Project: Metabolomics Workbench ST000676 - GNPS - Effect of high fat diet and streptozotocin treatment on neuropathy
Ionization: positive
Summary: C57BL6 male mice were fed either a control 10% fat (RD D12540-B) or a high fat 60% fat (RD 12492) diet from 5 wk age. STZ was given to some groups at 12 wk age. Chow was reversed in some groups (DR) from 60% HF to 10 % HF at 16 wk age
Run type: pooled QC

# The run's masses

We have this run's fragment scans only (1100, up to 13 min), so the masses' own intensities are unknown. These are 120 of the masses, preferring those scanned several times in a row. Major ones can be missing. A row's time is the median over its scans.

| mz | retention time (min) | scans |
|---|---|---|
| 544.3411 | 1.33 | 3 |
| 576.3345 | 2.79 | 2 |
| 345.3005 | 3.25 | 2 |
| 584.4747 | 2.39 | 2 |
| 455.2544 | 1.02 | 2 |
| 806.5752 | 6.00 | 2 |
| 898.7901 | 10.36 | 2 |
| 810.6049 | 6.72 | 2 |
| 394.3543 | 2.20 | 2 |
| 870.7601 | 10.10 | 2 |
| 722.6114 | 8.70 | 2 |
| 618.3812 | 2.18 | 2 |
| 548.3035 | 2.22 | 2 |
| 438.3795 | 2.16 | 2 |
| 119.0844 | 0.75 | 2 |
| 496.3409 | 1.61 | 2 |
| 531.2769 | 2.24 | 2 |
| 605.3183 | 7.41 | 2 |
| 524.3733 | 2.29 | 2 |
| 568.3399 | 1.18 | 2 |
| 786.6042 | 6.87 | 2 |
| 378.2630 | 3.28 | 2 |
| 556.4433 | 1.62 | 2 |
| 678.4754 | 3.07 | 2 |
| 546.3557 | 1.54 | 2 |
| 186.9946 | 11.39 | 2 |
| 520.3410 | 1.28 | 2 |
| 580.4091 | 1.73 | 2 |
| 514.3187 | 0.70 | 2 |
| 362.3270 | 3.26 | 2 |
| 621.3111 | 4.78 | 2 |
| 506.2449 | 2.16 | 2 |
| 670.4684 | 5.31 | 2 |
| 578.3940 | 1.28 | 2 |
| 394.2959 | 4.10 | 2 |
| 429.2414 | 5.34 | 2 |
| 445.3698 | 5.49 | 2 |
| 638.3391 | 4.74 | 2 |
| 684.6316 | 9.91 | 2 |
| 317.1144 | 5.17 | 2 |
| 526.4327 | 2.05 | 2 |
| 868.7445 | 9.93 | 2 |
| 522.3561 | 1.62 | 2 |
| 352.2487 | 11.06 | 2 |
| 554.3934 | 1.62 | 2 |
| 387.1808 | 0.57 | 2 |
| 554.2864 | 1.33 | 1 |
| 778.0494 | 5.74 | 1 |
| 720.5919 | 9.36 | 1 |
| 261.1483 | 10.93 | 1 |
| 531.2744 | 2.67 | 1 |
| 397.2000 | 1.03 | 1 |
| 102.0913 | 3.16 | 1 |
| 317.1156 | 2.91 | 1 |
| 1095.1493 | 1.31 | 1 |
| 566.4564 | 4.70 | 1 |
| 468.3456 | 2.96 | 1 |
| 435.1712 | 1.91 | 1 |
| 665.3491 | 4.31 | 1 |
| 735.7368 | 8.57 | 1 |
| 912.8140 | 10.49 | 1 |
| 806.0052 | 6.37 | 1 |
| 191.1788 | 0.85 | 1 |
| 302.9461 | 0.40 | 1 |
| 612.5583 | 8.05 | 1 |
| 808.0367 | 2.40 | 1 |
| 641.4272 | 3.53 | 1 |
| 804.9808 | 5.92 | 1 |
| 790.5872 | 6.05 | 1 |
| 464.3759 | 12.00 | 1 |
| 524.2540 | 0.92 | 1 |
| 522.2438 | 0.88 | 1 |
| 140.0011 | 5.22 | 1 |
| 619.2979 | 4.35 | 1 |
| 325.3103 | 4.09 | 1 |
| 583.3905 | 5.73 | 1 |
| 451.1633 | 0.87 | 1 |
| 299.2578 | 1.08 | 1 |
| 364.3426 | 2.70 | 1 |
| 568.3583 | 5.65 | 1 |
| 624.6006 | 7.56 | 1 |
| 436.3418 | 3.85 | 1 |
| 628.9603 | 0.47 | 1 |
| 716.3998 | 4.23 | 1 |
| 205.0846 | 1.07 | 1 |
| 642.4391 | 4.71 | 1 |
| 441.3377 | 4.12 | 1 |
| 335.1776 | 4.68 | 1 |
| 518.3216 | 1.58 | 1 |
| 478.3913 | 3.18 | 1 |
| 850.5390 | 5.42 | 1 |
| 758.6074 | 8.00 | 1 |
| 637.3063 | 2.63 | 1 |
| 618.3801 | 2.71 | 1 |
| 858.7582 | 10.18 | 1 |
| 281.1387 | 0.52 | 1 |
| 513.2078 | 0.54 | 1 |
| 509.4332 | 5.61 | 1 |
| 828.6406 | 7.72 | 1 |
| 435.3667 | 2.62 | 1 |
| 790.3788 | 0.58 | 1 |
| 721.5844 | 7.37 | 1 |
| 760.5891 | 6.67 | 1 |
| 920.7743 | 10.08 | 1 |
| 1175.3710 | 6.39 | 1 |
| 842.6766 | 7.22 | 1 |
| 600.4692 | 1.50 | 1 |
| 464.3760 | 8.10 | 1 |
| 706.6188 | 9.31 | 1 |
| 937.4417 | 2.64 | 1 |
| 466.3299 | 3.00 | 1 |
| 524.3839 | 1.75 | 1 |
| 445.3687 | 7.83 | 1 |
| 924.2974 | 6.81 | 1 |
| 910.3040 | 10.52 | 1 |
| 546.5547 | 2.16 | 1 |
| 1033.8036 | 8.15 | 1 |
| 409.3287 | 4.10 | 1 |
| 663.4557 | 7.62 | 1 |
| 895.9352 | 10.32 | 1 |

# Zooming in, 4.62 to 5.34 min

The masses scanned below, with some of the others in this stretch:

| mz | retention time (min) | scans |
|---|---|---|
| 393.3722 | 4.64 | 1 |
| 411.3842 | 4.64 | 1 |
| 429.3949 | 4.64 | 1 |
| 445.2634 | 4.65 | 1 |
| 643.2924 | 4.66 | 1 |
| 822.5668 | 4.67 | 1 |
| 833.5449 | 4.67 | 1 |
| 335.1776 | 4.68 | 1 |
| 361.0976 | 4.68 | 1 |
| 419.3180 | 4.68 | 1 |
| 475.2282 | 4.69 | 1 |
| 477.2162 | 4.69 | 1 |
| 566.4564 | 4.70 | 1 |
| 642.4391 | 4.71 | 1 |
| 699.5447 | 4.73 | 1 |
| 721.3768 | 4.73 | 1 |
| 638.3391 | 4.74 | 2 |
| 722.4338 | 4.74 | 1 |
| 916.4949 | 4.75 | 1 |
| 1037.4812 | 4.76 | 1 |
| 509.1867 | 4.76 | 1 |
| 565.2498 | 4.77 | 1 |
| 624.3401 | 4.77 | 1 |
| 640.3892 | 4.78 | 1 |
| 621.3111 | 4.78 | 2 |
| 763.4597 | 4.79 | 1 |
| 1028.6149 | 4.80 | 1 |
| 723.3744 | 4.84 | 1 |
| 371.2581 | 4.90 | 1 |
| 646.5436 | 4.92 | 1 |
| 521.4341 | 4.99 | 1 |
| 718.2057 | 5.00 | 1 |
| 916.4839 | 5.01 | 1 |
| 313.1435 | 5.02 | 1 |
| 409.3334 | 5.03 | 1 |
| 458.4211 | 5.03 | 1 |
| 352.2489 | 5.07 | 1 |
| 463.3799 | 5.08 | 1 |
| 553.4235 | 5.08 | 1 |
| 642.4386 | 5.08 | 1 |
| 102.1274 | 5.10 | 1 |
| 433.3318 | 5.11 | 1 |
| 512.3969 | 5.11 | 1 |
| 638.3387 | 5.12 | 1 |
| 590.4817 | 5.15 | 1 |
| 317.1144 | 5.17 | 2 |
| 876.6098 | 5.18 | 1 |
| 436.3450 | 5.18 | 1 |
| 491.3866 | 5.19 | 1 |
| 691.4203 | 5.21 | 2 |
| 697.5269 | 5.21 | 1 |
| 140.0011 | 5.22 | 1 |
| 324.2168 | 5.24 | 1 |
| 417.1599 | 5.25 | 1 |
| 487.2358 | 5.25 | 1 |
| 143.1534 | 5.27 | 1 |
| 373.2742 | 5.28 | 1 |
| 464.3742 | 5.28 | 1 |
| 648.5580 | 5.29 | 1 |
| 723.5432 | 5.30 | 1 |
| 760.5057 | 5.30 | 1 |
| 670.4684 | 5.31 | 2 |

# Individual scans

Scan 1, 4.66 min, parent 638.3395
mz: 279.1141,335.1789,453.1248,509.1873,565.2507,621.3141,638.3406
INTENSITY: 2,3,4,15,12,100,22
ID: Best ion formula, uncertain: C33H54NO7P2+.

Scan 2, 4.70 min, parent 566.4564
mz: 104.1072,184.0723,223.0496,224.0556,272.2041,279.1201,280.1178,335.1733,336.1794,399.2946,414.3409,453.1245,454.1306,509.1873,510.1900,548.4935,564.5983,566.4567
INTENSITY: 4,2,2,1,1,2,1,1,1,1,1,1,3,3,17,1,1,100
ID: Best ion formula, uncertain: C30H65NO6P+.

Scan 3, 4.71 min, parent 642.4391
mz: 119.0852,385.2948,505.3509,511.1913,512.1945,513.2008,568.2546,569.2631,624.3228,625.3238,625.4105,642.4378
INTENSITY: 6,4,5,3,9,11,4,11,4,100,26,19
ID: Precursor loses NH3 to 625.4105. By mass alone: 119.0852 C9H11+.

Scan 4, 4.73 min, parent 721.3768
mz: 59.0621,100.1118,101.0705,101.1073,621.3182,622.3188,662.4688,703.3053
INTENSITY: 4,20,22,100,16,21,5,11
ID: Tentative formulas, best first: C33H57N2O15+, score 0.12. By mass alone: 101.1073 C5H13N2+, 101.0705 C4H9N2O+, 100.1118 C6H14N+.

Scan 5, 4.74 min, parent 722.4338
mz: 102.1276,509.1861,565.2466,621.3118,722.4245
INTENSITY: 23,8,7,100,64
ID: Tentative formulas, best first: C35H64NO14+, score 0.18. By mass alone: 102.1276 C6H16N+.

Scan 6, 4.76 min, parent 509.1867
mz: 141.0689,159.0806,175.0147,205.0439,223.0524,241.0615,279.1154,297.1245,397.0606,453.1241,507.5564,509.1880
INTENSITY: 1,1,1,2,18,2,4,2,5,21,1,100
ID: Likely metal adduct ion.

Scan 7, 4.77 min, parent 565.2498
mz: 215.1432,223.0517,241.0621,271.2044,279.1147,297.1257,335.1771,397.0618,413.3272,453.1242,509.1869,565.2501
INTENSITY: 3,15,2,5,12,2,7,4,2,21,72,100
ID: Best ion formula, uncertain: C29H43O7P2+.

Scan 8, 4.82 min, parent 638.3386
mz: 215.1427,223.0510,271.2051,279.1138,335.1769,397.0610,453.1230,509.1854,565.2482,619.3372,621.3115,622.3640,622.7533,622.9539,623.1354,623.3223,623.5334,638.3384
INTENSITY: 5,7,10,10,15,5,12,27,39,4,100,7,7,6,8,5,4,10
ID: Best ion formula, uncertain: C33H54NO7P2+.
Candidates for C33H50O7P2 [M+NH4]+, with the chance of each:
- CC(C)(C)c1ccc(OP2OCC3(CO2)COP(=O)(Oc2ccc(C(C)(C)C)cc2C(C)(C)C)OC3)c(C(C)(C)C)c1: 0.39
- something else: 0.61

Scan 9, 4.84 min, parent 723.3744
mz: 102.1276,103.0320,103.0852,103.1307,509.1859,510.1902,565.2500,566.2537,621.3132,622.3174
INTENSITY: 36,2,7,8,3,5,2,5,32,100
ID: By mass alone: 103.0852 C4H11N2O+, 102.1276 C6H16N+.

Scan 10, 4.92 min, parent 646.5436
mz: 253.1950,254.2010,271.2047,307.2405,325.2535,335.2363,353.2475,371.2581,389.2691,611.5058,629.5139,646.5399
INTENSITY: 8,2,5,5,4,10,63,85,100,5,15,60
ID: Best ion formula, uncertain: C40H72NO5+.

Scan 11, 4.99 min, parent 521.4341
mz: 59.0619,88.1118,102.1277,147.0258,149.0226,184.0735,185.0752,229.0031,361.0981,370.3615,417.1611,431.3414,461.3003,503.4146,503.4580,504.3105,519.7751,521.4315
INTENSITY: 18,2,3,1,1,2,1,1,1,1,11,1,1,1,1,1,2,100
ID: Best ion formula, uncertain: C31H57N2O4+. A better scan would help confirm this.

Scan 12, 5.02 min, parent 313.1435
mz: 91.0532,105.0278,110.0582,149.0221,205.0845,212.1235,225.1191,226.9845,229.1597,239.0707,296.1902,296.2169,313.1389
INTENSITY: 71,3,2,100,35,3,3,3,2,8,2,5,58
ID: Tentative formulas, best first: C19H21O4+, score 0.74. The first would be C19H20O4 as [M+H]+.

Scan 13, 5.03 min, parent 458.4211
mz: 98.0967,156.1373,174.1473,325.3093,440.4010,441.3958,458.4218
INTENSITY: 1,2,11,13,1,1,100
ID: Best ion formula, uncertain: C27H56NO4+. A better scan would help confirm this.

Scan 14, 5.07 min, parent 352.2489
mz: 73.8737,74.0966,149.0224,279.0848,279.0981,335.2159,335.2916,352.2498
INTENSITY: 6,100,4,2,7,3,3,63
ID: Ion formula C20H34NO4+; adduct and structure open. A better scan would help confirm this.

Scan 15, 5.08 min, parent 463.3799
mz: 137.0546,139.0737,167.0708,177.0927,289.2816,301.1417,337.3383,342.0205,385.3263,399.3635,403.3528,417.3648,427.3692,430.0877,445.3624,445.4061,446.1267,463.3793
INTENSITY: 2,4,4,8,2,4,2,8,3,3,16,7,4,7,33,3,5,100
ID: Ion formula C29H51O4+; adduct and structure open. A better scan would help confirm this.

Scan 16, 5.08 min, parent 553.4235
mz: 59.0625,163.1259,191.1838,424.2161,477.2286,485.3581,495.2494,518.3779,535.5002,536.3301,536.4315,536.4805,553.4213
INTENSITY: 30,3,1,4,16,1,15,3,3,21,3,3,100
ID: Ion formula C31H57N2O6+; adduct and structure open. This ion alone may not settle the call.

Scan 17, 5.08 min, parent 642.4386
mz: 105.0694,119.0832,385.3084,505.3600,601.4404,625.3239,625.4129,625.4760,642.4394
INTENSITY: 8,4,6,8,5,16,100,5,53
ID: Best ion formula, uncertain: C37H61N3O4P+. A better scan would help confirm this.

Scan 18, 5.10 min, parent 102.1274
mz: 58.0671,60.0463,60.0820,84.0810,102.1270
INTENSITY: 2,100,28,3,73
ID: Best ion formula, uncertain: C6H16N+.

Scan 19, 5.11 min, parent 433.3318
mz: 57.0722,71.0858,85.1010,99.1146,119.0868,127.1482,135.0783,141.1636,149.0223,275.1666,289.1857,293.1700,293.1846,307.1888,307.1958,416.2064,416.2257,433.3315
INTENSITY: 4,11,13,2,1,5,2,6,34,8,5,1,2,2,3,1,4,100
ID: Ion C27H45O4+, likely [M+H]+ of C27H44O4; structure open. Likely class: Benzene and substituted derivatives. A better scan would help confirm this.
Candidates for C27H44O4 [M+H]+, with the chance of each:
- 2-O-decyl 1-O-nonyl benzene-1,2-dicarboxylate, CCCCCCCCCCOC(=O)c1ccccc1C(=O)OCCCCCCCCC: 0.13
- something else: 0.87

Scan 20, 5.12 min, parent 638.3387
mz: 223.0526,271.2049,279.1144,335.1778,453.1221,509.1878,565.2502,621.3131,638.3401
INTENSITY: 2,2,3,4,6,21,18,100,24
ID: Best ion formula, uncertain: C33H54NO7P2+.
Candidates for C33H50O7P2 [M+NH4]+, with the chance of each:
- CC(C)(C)c1ccc(OP2OCC3(CO2)COP(=O)(Oc2ccc(C(C)(C)C)cc2C(C)(C)C)OC3)c(C(C)(C)C)c1: 0.39
- something else: 0.61

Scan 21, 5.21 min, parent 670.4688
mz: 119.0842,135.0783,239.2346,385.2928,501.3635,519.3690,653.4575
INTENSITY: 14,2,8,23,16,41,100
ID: Best ion formula, uncertain: C40H64NO7+. A better scan would help confirm this.

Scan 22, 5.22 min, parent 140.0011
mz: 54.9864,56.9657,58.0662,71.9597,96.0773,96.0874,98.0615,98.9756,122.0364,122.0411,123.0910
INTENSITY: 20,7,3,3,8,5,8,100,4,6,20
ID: Likely inorganic or metal-containing ion.

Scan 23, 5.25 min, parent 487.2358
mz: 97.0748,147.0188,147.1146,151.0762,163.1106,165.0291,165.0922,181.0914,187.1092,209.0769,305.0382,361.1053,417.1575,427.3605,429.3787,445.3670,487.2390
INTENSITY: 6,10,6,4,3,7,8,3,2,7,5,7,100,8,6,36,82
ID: Best ion formula, uncertain: C24H41O6P2+. A better scan would help confirm this.
Candidates for C24H40O6P2 [M+H]+, with the chance of each:
- CC(C)(C)COP1OCC2(CO1)COP(Oc1ccc(C(C)(C)C)cc1C(C)(C)C)OC2 (in silico): 0.13
- something else: 0.87

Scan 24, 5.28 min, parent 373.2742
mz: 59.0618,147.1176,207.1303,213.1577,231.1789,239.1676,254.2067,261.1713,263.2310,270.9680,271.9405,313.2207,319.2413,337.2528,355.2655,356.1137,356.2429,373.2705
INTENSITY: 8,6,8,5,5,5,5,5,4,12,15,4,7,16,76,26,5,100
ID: Ion C24H37O3+, likely [M+H]+ of C24H36O3; structure open.

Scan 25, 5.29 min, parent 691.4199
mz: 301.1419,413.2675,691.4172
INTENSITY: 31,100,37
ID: Best ion formula, uncertain: C40H60NaO8+. A better scan would help confirm this.

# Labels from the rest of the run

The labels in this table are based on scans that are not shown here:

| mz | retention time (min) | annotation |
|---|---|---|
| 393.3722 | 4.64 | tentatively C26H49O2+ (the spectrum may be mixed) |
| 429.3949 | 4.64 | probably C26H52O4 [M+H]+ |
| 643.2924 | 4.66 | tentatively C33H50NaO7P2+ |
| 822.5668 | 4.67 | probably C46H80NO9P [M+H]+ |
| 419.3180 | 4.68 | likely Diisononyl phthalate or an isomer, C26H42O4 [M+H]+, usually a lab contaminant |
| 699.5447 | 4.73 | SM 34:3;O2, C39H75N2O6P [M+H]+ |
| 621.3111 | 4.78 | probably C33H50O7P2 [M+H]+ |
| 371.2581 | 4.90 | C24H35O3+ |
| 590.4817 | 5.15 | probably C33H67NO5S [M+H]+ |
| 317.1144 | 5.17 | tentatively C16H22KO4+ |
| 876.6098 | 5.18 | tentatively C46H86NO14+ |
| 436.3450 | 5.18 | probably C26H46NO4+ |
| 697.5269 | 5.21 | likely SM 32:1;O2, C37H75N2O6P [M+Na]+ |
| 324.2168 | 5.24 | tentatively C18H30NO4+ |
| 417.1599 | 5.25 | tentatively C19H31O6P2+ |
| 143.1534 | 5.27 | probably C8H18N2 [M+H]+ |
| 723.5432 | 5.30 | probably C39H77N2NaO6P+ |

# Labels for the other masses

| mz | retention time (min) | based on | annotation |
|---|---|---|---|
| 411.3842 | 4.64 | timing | probably [M+H-H2O]+ of the molecule that gives 429.3949 (C26H52O4) |
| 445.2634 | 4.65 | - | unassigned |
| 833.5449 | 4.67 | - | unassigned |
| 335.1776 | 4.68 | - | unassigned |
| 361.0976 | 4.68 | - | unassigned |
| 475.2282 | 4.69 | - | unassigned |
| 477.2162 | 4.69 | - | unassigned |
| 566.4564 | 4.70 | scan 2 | tentatively C30H65NO6P+ |
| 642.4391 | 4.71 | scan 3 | unassigned |
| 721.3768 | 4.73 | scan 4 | unassigned |
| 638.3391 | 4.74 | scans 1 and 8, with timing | probably [M+NH4]+ of the molecule that gives 621.3111 (C33H50O7P2) |
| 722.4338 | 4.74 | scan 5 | unassigned |
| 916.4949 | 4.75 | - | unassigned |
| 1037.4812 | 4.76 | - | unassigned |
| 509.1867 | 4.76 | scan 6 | probably a metal adduct ion |
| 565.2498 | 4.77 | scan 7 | tentatively C29H43O7P2+ |
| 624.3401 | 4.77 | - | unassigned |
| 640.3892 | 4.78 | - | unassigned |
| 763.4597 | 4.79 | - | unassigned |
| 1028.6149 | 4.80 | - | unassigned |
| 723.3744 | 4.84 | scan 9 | unassigned |
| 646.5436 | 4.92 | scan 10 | tentatively C40H72NO5+ |
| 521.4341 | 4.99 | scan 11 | tentatively C31H57N2O4+ |
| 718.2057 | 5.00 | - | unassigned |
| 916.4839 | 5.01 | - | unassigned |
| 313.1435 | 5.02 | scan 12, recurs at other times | unassigned (perhaps background, or a peak's tail) |
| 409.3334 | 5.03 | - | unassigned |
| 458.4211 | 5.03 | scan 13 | tentatively C27H56NO4+ |
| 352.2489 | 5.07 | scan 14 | probably C20H34NO4+ |
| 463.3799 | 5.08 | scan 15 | probably C29H51O4+ |
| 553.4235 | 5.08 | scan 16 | probably C31H57N2O6+ |
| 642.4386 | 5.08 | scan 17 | tentatively C37H61N3O4P+ |
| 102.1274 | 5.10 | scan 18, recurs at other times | tentatively C6H16N+ (perhaps background, or a peak's tail) |
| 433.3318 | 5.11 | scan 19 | probably C27H44O4 [M+H]+ |
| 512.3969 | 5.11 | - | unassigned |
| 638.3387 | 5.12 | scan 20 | tentatively C33H54NO7P2+ |
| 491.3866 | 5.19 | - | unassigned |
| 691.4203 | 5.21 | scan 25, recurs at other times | tentatively C40H60NaO8+ (perhaps background, or a peak's tail) |
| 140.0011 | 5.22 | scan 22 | probably an inorganic or metal-containing ion |
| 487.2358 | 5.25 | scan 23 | tentatively C24H41O6P2+ |
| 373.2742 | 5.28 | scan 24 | probably C24H36O3 [M+H]+ |
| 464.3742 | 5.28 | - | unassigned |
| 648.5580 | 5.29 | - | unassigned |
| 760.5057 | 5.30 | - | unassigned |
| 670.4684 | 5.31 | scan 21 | tentatively C40H64NO7+ |

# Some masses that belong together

- At 4.64 min, 2 masses probably come from one molecule, C26H52O4: 429.3949 [M+H]+ and 411.3842 [M+H-H2O]+.
- At 4.78 min, 2 masses probably come from one molecule, C33H50O7P2: 621.3111 [M+H]+ and 638.3391 [M+NH4]+.